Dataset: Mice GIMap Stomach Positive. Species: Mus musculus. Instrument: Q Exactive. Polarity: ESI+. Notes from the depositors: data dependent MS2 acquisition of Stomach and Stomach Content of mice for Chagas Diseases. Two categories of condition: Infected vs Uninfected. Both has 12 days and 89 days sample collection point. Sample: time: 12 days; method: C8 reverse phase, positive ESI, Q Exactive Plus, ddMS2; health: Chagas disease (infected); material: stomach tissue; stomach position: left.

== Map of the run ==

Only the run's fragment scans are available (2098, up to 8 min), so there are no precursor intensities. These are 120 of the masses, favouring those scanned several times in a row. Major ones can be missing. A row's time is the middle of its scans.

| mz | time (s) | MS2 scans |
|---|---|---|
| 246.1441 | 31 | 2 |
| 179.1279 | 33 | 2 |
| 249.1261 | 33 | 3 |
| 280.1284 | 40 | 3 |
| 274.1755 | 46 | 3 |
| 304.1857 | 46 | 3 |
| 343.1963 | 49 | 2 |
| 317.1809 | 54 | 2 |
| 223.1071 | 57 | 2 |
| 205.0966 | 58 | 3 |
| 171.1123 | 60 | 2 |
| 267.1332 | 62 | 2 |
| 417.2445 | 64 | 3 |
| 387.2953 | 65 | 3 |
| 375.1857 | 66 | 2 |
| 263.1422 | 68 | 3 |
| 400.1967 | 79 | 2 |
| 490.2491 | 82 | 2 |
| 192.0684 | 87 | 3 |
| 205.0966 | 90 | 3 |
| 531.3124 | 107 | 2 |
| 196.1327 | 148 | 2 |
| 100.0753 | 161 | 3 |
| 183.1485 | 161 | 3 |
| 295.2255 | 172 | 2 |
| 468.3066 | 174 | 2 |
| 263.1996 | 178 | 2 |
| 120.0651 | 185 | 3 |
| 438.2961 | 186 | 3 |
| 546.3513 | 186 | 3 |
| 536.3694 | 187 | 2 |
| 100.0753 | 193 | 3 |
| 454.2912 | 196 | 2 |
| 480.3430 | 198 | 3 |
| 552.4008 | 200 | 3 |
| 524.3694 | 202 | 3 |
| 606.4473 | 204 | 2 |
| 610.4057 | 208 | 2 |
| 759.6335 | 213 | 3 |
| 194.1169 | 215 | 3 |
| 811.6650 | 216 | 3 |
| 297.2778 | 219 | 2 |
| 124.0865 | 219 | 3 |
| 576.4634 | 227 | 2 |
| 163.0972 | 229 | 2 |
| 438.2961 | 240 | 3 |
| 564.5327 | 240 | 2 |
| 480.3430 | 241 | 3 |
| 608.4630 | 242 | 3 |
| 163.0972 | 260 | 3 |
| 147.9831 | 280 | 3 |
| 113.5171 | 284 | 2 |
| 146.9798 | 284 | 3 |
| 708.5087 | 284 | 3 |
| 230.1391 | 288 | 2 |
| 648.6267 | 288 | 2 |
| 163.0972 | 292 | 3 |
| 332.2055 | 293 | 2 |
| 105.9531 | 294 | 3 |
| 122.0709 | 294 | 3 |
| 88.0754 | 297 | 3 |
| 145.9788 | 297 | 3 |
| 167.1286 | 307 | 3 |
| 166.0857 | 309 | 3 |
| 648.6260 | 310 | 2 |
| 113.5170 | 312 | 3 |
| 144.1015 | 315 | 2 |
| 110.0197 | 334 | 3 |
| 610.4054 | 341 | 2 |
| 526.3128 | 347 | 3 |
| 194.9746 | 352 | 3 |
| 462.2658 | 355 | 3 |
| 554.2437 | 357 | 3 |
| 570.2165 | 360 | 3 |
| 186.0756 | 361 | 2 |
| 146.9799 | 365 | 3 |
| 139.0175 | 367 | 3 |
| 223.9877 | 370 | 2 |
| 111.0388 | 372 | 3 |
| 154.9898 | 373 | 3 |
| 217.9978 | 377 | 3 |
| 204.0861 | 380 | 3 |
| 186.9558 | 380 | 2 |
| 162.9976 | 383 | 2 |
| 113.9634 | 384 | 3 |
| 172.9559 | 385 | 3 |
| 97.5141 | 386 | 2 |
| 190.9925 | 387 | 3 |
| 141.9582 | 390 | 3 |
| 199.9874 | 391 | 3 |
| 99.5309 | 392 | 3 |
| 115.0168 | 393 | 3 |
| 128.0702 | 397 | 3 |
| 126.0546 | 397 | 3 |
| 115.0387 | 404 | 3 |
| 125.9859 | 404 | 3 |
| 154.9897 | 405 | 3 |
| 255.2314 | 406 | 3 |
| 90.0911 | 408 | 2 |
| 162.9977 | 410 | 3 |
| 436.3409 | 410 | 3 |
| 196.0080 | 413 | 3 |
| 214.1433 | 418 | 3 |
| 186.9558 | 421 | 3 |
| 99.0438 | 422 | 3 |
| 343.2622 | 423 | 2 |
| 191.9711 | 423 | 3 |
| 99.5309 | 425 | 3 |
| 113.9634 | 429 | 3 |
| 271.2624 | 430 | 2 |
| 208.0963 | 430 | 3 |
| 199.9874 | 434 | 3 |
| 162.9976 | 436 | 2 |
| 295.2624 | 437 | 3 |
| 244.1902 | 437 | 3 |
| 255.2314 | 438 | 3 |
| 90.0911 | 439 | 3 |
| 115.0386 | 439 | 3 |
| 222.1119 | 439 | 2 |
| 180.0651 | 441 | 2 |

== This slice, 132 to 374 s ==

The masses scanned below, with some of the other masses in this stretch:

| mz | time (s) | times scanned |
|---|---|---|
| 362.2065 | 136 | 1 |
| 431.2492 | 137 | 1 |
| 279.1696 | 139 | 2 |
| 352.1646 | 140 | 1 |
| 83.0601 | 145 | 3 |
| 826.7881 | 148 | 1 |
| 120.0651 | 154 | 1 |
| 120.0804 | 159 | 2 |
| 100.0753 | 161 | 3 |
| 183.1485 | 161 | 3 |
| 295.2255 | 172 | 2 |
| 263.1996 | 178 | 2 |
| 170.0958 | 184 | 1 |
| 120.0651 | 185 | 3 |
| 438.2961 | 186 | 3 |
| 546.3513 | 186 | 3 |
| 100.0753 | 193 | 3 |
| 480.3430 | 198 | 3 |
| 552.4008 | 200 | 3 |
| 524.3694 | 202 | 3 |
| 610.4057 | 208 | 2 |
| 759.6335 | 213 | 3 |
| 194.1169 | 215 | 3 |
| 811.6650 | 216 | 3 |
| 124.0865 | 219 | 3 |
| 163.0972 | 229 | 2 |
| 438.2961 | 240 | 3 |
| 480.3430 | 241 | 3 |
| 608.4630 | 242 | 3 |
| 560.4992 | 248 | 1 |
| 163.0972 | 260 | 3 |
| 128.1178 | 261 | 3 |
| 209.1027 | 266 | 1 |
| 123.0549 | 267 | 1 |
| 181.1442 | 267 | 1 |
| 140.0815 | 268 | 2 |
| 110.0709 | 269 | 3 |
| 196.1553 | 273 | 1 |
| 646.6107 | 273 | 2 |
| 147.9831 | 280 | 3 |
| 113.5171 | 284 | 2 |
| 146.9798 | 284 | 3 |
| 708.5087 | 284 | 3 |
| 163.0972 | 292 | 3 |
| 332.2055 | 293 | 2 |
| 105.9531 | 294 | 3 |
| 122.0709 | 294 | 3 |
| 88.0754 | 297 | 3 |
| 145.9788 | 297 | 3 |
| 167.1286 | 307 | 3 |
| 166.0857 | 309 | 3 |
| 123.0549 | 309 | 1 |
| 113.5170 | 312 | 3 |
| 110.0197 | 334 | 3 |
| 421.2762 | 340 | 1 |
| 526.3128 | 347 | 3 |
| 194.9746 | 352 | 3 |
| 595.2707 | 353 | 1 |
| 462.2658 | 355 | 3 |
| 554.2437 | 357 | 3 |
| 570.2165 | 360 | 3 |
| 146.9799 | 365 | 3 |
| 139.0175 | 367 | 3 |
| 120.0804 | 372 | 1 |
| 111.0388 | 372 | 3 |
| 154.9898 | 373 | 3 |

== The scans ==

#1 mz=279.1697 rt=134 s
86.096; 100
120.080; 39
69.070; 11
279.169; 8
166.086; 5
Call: Tentatively H-Leu-Phe-OH, CC(C)CC(N)C(=O)NC(Cc1ccccc1)C(=O)O or a related isomer (C15H22N2O3, [M+H]+). (p = 0.53).
Annotated peaks:
  69.070 = C5H9+
  86.096 = C5H12N+ (loss of C10H11NO3)
  120.080 = C8H10N+ (loss of C7H13NO3)
  166.086 = C9H12NO2+ (loss of C6H11NO)
  279.169 = C15H23N2O3+ (precursor)

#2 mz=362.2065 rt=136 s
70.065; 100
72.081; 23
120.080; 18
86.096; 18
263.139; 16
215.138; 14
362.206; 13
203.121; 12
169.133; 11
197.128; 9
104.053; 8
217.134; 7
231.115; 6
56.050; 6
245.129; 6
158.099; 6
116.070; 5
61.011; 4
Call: C19H28N3O4+; most likely C19H27N3O4 as [M+H]+. No structure assigned. (p = 0.79).
Structure candidates for C19H27N3O4 [M+H]+, most likely first:
  Pro-Phe-Val, CC(C)C(NC(=O)C(Cc1ccccc1)NC(=O)C1CCCN1)C(=O)O, p=0.09
  Phe-Pro-Val, CC(C)C(NC(=O)C1CCCN1C(=O)C(N)Cc1ccccc1)C(=O)O, p=0.03
  something else, p=0.88
Annotated peaks:
  56.050 = C3H6N+
  70.065 = C4H8N+
  72.081 = C4H10N+
  86.096 = C5H12N+
  116.070 = C5H10NO2+
  120.080 = C8H10N+
  169.133 = C9H17N2O+ (loss of C10H11NO3)
  197.128 = C10H17N2O2+ (loss of C9H11NO2)
  215.138 = C10H19N2O3+ (loss of C9H9NO)
  231.115 = C18H15+
  263.139 = C14H19N2O3+ (loss of C5H9NO)
  362.206 = C19H28N3O4+ (precursor)

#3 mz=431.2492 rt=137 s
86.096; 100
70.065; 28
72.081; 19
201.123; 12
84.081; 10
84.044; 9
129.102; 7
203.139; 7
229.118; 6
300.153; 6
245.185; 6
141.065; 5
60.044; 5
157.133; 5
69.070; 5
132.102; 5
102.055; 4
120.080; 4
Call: C19H35N4O7+; most likely C19H34N4O7 as [M+H]+. No structure assigned. (p = 0.94).
Annotated peaks:
  60.044 = C2H6NO+
  69.070 = C5H9+
  70.065 = C4H8N+
  72.081 = C4H10N+
  84.044 = C4H6NO+
  84.081 = C5H10N+
  86.096 = C5H12N+
  102.055 = C4H8NO2+
  120.080 = C8H10N+
  129.102 = C6H13N2O+
  132.102 = C6H14NO2+
  141.065 = C6H9N2O2+
  157.133 = C8H17N2O+
  201.123 = C9H17N2O3+
  203.139 = C9H19N2O3+
  229.118 = C10H17N2O4+
  245.185 = C12H25N2O3+ (loss of C7H10N2O4)
  300.153 = C13H22N3O5+ (loss of C6H13NO2)

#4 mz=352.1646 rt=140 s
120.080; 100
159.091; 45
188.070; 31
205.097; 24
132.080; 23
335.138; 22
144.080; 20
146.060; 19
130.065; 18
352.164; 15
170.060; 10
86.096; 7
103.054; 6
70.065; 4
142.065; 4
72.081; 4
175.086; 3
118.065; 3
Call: Likely H-phe-trp-oh, NC(Cc1ccccc1)C(=O)NC(Cc1c[nH]c2ccccc12)C(=O)O or a close isomer (C20H21N3O3, [M+H]+). (p = 0.78). Likely class: Carboxylic acids and derivatives.
Annotated peaks:
  70.065 = C4H8N+
  86.096 = C5H12N+
  103.054 = C8H7+
  120.080 = C8H10N+
  130.065 = C9H8N+
  132.080 = C9H10N+
  144.080 = C10H10N+
  146.060 = C9H8NO+
  159.091 = C10H11N2+ (loss of C10H11NO3)
  170.060 = C11H8NO+ (loss of C9H14N2O2)
  188.070 = C11H10NO2+ (loss of C9H12N2O)
  205.097 = C11H13N2O2+ (loss of C9H9NO)
  335.138 = C20H19N2O3+ (loss of NH3)
  352.164 = C20H22N3O3+ (precursor)

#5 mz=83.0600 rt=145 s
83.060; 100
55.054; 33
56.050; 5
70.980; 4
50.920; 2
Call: C4H7N2+; most likely C4H6N2 as [M+H]+. No structure assigned.

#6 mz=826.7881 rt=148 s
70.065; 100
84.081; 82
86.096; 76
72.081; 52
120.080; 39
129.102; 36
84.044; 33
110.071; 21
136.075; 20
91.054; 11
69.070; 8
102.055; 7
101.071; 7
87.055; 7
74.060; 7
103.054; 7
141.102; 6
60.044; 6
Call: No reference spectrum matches. No formula scored well. Low-mass fragments fit 141.102 C7H13N2O+, 136.075 C8H10NO+, 129.102 C6H13N2O+, 120.080 C8H10N+, 110.071 C5H8N3+, 103.054 C8H7+, 102.055 C4H8NO2+, 101.071 C4H9N2O+, 91.054 C7H7+, 87.055 C3H7N2O+, 86.096 C5H12N+, 84.081 C5H10N+, 84.044 C4H6NO+, 74.060 C3H8NO+, 72.081 C4H10N+, 70.065 C4H8N+, 69.070 C5H9+, 60.044 C2H6NO+.

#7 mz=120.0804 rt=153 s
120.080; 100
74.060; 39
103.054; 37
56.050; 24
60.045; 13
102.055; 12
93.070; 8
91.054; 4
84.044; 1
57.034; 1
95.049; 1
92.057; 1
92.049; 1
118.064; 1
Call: Composition C8H10N+; not identified further. May be an in-source fragment. (p = 1.00).
Annotated peaks:
  56.050 = C3H6N+ (loss of C5H4)
  91.054 = C7H7+ (loss of CH3N)
  93.070 = C7H9+ (loss of HCN)
  103.054 = C8H7+ (loss of NH3)
  120.080 = C8H10N+ (precursor)

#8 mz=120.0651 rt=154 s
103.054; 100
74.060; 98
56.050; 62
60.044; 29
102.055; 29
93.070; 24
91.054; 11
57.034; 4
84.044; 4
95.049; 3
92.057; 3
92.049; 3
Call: C4H10NO3+; most likely C4H9NO3 as [M+H]+. No structure assigned. (p = 0.96).
Structure candidates for C4H9NO3 [M+H]+, most likely first:
  threonine, CC(O)C(N)C(=O)O, p=0.47
  O=C(O)CNCCO, p=0.07
  something else, p=0.46
Annotated peaks:
  56.050 = C3H6N+ (loss of CH2O2 + H2O)
  60.044 = C2H6NO+ (loss of C2H4O2)
  74.060 = C3H8NO+ (loss of CH2O2)
  102.055 = C4H8NO2+ (loss of H2O)

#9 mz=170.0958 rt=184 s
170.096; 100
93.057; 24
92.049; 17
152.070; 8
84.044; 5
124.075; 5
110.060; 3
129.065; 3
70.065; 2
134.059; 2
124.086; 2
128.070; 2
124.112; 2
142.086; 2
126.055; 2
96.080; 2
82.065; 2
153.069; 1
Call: Composition C12H12N+; not identified further. A better scan would help confirm this. (p = 0.98).
Annotated peaks:
  70.065 = C4H8N+ (loss of C8H4)
  82.065 = C5H8N+ (loss of C7H4)
  92.049 = C6H6N+ (loss of C6H6)
  93.057 = C6H7N+•
  153.069 = C12H9+ (loss of NH3)
  170.096 = C12H12N+ (precursor)

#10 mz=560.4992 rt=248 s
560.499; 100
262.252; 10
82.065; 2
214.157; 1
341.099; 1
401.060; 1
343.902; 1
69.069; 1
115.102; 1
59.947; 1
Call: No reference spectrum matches. No formula scored well. Low-mass fragments fit 82.065 C5H8N+, 69.069 C5H9+.

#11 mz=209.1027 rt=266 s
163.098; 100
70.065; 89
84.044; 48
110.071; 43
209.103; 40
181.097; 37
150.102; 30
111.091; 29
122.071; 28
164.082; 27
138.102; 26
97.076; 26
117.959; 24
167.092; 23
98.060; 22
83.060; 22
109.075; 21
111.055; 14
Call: Composition C9H13N4O2+; not identified further. (p = 0.99).
Structure candidates for C9H14N4O3 [M+H-H2O]+, most likely first:
  Carnosine, NCCC(=O)NC(Cc1cnc[nH]1)C(=O)O, p=0.22
  something else, p=0.78
Annotated peaks:
  70.065 = C4H8N+ (loss of C5H5N3O2)
  83.060 = C4H7N2+ (loss of C5H6N2O2)
  84.044 = C4H6NO+ (loss of C5H7N3O)
  97.076 = C5H9N2+ (loss of C4H4N2O2)
  98.060 = C5H8NO+ (loss of C4H5N3O)
  109.075 = C6H9N2+ (loss of C3H4N2O2)
  110.071 = C5H8N3+ (loss of C4H5NO2)
  111.055 = C5H7N2O+ (loss of C4H6N2O)
  111.091 = C6H11N2+ (loss of C3H2N2O2)
  122.071 = C6H8N3+ (loss of C3H5NO2)
  138.102 = C7H12N3+ (loss of C2HNO2)
  150.102 = C8H12N3+ (loss of CHNO2)
  163.098 = C8H11N4+ (loss of CH2O2)
  164.082 = C8H10N3O+ (loss of CH3NO)
  167.092 = C7H11N4O+ (loss of C2H2O)
  209.103 = C9H13N4O2+ (precursor)

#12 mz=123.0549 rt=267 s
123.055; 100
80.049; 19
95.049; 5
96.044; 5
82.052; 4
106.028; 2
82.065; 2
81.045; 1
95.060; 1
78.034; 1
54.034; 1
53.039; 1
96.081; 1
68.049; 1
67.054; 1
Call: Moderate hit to Nicotinamide, NC(=O)c1cccnc1; C6H6N2O as [M+H]+. The formula is firmer than the structure.
Annotated peaks:
  53.039 = C4H5+ (loss of C2H2N2O)
  68.049 = C4H6N+ (loss of C2HNO)
  78.034 = C5H4N+ (loss of CH3NO)
  80.049 = C5H6N+ (loss of HNCO)
  95.060 = C5H7N2+ (loss of CO)
  96.044 = C5H6NO+ (loss of HCN)
  106.028 = C6H4NO+ (loss of NH3)
  123.055 = C6H7N2O+ (precursor)

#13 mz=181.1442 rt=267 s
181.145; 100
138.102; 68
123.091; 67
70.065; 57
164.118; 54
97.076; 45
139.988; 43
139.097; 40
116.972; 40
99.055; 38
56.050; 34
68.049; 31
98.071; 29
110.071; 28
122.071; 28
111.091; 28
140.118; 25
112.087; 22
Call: Best ion formula, uncertain: C9H17N4+. (p = 0.89).
Annotated peaks:
  56.050 = C3H6N+ (loss of C6H11N3)
  68.049 = C4H6N+ (loss of C5H11N3)
  70.065 = C4H8N+ (loss of C5H9N3)
  97.076 = C5H9N2+ (loss of C4H8N2)
  98.071 = C4H8N3+ (loss of C5H9N)
  110.071 = C5H8N3+ (loss of C4H9N)
  111.091 = C6H11N2+ (loss of C3H6N2)
  112.087 = C5H10N3+ (loss of C4H7N)
  122.071 = C6H8N3+ (loss of C3H9N)
  123.091 = C7H11N2+ (loss of C2H6N2)
  138.102 = C7H12N3+ (loss of C2H5N)
  139.097 = C6H11N4+ (loss of C3H6)
  140.118 = C7H14N3+ (loss of C2H3N)
  164.118 = C9H14N3+ (loss of NH3)
  181.145 = C9H17N4+ (precursor)

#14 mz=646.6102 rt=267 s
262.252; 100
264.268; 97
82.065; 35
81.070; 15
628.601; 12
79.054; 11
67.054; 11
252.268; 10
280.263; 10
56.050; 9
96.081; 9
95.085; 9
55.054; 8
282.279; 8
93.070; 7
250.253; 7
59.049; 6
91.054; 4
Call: Lipid: Cer 42:3;O2 (C42H79NO3, [M+H]+).
Annotated peaks:
  55.054 = C4H7+
  56.050 = C3H6N+
  59.049 = C3H7O+
  67.054 = C5H7+
  79.054 = C6H7+
  81.070 = C6H9+
  82.065 = C5H8N+
  93.070 = C7H9+
  95.085 = C7H11+
  96.081 = C6H10N+
  250.253 = C17H32N+
  252.268 = C17H34N+
  262.252 = C18H32N+
  264.268 = C18H34N+
  280.263 = C18H34NO+
  282.279 = C18H36NO+
  628.601 = C42H78NO2+ (loss of H2O)

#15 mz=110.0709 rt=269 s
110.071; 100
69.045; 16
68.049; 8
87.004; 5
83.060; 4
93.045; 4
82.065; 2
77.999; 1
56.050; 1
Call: Composition C5H8N3+; not identified further. (p = 1.00).
Annotated peaks:
  56.050 = C3H6N+ (loss of C2H2N2)
  68.049 = C4H6N+ (loss of CH2N2)
  69.045 = C3H5N2+ (loss of C2H3N)
  83.060 = C4H7N2+ (loss of HCN)
  93.045 = C5H5N2+ (loss of NH3)
  110.071 = C5H8N3+ (precursor)

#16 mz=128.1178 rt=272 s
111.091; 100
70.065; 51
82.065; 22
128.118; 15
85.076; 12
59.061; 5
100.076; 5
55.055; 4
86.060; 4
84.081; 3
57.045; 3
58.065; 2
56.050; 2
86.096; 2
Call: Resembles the [M+H]+ spectrum of 2-(Piperazin-1-yl)ethanamine (NCCN1CCNCC1, m/z 130.1339); the precursor differs by -H2. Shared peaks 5, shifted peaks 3. That gives C6H13N3 ([M+H]+). The scaffold is a hypothesis.
Annotated peaks:
  56.050 = C3H6N+ (loss of C3H8N2)
  58.065 = C3H8N+ (loss of C3H6N2)
  70.065 = C4H8N+ (loss of C2H6N2)
  82.065 = C5H8N+ (loss of CH6N2)
  84.081 = C5H10N+ (loss of CH4N2)
  85.076 = C4H9N2+ (loss of C2H5N)
  111.091 = C6H11N2+ (loss of NH3)
  128.118 = C6H14N3+ (precursor)

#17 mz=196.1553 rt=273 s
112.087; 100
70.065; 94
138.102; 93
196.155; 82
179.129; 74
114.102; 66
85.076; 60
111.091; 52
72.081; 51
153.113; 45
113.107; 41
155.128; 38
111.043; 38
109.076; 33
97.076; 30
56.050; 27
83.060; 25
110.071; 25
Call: Composition C9H18N5+; not identified further. (p = 0.98).
Annotated peaks:
  56.050 = C3H6N+ (loss of C6H12N4)
  70.065 = C4H8N+ (loss of C5H10N4)
  72.081 = C4H10N+ (loss of C5H8N4)
  83.060 = C4H7N2+ (loss of C5H11N3)
  85.076 = C4H9N2+ (loss of C5H9N3)
  97.076 = C5H9N2+ (loss of C4H9N3)
  109.076 = C6H9N2+ (loss of C3H9N3)
  110.071 = C5H8N3+ (loss of C4H10N2)
  111.091 = C6H11N2+ (loss of C3H7N3)
  112.087 = C5H10N3+ (loss of C4H8N2)
  113.107 = C6H13N2+ (loss of C3H5N3)
  114.102 = C5H12N3+ (loss of C4H6N2)
  138.102 = C7H12N3+ (loss of C2H6N2)
  153.113 = C7H13N4+ (loss of C2H5N)
  155.128 = C7H15N4+ (loss of C2H3N)
  179.129 = C9H15N4+ (loss of NH3)
  196.155 = C9H18N5+ (precursor)

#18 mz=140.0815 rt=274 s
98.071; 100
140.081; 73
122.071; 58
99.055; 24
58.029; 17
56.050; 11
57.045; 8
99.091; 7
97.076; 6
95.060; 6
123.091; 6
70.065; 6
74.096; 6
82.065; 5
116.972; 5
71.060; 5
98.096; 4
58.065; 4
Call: Composition C6H10N3O+; not identified further. (p = 0.99).
Annotated peaks:
  56.050 = C3H6N+ (loss of C3H4N2O)
  57.045 = C2H5N2+ (loss of C4H5NO)
  58.029 = C2H4NO+ (loss of C4H6N2)
  58.065 = C3H8N+ (loss of C3H2N2O)
  70.065 = C4H8N+ (loss of C2H2N2O)
  71.060 = C3H7N2+ (loss of C3H3NO)
  82.065 = C5H8N+ (loss of CH2N2O)
  95.060 = C5H7N2+ (loss of CH3NO)
  97.076 = C5H9N2+ (loss of HNCO)
  98.071 = C4H8N3+ (loss of C2H2O)
  99.055 = C4H7N2O+ (loss of C2H3N)
  122.071 = C6H8N3+ (loss of H2O)
  140.081 = C6H10N3O+ (precursor)

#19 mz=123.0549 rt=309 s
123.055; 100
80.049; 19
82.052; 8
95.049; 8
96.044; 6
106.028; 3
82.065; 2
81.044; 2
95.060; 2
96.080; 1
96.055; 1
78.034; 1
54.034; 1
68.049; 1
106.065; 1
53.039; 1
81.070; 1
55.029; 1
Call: Likely Nicotinamide, NC(=O)c1cccnc1 (C6H6N2O, [M+H]+). (p = 0.87).
Structure candidates for C6H6N2O [M+H]+, most likely first:
  Nicotinamide, NC(=O)c1cccnc1, p=0.87
  something else, p=0.13
Annotated peaks:
  53.039 = C4H5+ (loss of C2H2N2O)
  54.034 = C3H4N+ (loss of C3H3NO)
  68.049 = C4H6N+ (loss of C2HNO)
  78.034 = C5H4N+ (loss of CH3NO)
  80.049 = C5H6N+ (loss of HNCO)
  81.044 = C4H5N2+ (loss of C2H2O)
  95.060 = C5H7N2+ (loss of CO)
  96.044 = C5H6NO+ (loss of HCN)
  106.028 = C6H4NO+ (loss of NH3)
  123.055 = C6H7N2O+ (precursor)

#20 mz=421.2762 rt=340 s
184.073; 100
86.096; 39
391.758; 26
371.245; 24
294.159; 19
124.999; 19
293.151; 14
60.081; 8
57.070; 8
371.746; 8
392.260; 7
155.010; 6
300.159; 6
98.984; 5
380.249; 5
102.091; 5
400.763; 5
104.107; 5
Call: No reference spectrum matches. No formula scored well. Low-mass fragments fit 102.091 C5H12NO+, 86.096 C5H12N+, 60.081 C3H10N+, 57.070 C4H9+.

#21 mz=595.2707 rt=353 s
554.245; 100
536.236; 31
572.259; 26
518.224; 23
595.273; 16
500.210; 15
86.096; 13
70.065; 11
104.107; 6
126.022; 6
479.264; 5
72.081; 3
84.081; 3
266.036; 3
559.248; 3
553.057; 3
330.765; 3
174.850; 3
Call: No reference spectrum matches. No formula scored well. Low-mass fragments fit 104.107 C5H14NO+, 86.096 C5H12N+, 70.065 C4H8N+.

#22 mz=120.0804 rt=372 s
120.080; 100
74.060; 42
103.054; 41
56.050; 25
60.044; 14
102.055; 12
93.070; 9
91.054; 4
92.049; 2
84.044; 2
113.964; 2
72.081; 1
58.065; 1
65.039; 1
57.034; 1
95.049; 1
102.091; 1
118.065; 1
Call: Composition C8H10N+; not identified further. (p = 1.00).
Annotated peaks:
  56.050 = C3H6N+ (loss of C5H4)
  91.054 = C7H7+ (loss of CH3N)
  92.049 = C6H6N+ (loss of C2H4)
  93.070 = C7H9+ (loss of HCN)
  103.054 = C8H7+ (loss of NH3)
  120.080 = C8H10N+ (precursor)

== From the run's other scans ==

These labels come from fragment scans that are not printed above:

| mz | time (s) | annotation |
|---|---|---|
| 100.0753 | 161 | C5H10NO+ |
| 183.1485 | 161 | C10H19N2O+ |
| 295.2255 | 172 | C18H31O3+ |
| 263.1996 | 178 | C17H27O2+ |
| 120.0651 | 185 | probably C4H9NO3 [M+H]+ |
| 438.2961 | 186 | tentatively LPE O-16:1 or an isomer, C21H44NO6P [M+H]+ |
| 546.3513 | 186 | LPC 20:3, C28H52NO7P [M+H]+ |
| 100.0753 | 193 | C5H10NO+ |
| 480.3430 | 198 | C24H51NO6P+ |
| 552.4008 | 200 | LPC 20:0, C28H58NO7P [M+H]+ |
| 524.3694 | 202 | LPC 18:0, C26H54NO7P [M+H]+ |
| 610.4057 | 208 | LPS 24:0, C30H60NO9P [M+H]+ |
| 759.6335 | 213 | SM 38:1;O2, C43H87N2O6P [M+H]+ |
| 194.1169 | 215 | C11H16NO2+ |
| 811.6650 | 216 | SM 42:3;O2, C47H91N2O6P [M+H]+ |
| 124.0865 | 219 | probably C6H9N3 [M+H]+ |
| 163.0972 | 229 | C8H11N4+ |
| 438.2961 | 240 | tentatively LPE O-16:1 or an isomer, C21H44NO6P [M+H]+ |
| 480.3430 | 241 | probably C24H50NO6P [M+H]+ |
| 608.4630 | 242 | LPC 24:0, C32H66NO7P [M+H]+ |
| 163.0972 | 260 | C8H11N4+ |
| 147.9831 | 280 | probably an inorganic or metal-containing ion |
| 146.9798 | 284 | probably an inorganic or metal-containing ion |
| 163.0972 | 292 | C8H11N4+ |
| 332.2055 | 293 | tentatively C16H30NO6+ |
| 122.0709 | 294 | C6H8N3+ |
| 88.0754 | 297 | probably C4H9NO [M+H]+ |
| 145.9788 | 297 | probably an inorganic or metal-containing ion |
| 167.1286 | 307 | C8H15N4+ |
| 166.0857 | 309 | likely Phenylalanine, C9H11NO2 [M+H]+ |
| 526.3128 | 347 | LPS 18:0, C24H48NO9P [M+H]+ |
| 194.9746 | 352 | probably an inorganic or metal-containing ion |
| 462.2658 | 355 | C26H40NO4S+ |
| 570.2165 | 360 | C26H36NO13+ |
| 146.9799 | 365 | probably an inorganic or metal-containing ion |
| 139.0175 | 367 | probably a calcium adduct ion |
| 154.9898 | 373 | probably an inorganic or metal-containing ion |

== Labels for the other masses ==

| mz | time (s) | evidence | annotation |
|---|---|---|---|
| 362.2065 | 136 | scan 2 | probably C19H27N3O4 [M+H]+ |
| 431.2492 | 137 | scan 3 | probably C19H34N4O7 [M+H]+ |
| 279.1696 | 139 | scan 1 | tentatively H-Leu-Phe-OH or an isomer, C15H22N2O3 [M+H]+ |
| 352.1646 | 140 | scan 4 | likely H-phe-trp-oh or an isomer, C20H21N3O3 [M+H]+ |
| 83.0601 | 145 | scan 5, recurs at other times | probably C4H6N2 [M+H]+ (perhaps background, or a peak's tail) |
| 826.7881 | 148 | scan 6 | unlabelled |
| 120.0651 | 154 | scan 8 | probably C4H9NO3 [M+H]+ |
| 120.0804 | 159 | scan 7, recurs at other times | C8H10N+ (perhaps background, or a peak's tail) |
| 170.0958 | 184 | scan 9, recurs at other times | probably C12H12N+ (perhaps background, or a peak's tail) |
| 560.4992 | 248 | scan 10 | unlabelled |
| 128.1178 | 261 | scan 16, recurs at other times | probably C6H13N3 [M+H]+ (perhaps background, or a peak's tail) |
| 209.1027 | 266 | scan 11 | C9H13N4O2+ |
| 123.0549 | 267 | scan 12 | tentatively Nicotinamide or an isomer, C6H6N2O [M+H]+ |
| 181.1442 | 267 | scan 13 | tentatively C9H17N4+ |
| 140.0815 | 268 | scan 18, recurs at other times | C6H10N3O+ (perhaps background, or a peak's tail) |
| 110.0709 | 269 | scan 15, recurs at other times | C5H8N3+ (perhaps background, or a peak's tail) |
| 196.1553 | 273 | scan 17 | C9H18N5+ |
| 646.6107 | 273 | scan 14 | Cer 42:3;O2, C42H79NO3 [M+H]+ |
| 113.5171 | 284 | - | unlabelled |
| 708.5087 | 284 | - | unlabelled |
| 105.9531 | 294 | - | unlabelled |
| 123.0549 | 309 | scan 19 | likely Nicotinamide, C6H6N2O [M+H]+ |
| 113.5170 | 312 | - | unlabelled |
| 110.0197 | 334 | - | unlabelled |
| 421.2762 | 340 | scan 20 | unlabelled |
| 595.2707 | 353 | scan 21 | unlabelled |
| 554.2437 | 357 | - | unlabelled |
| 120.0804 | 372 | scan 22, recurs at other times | C8H10N+ (perhaps background, or a peak's tail) |
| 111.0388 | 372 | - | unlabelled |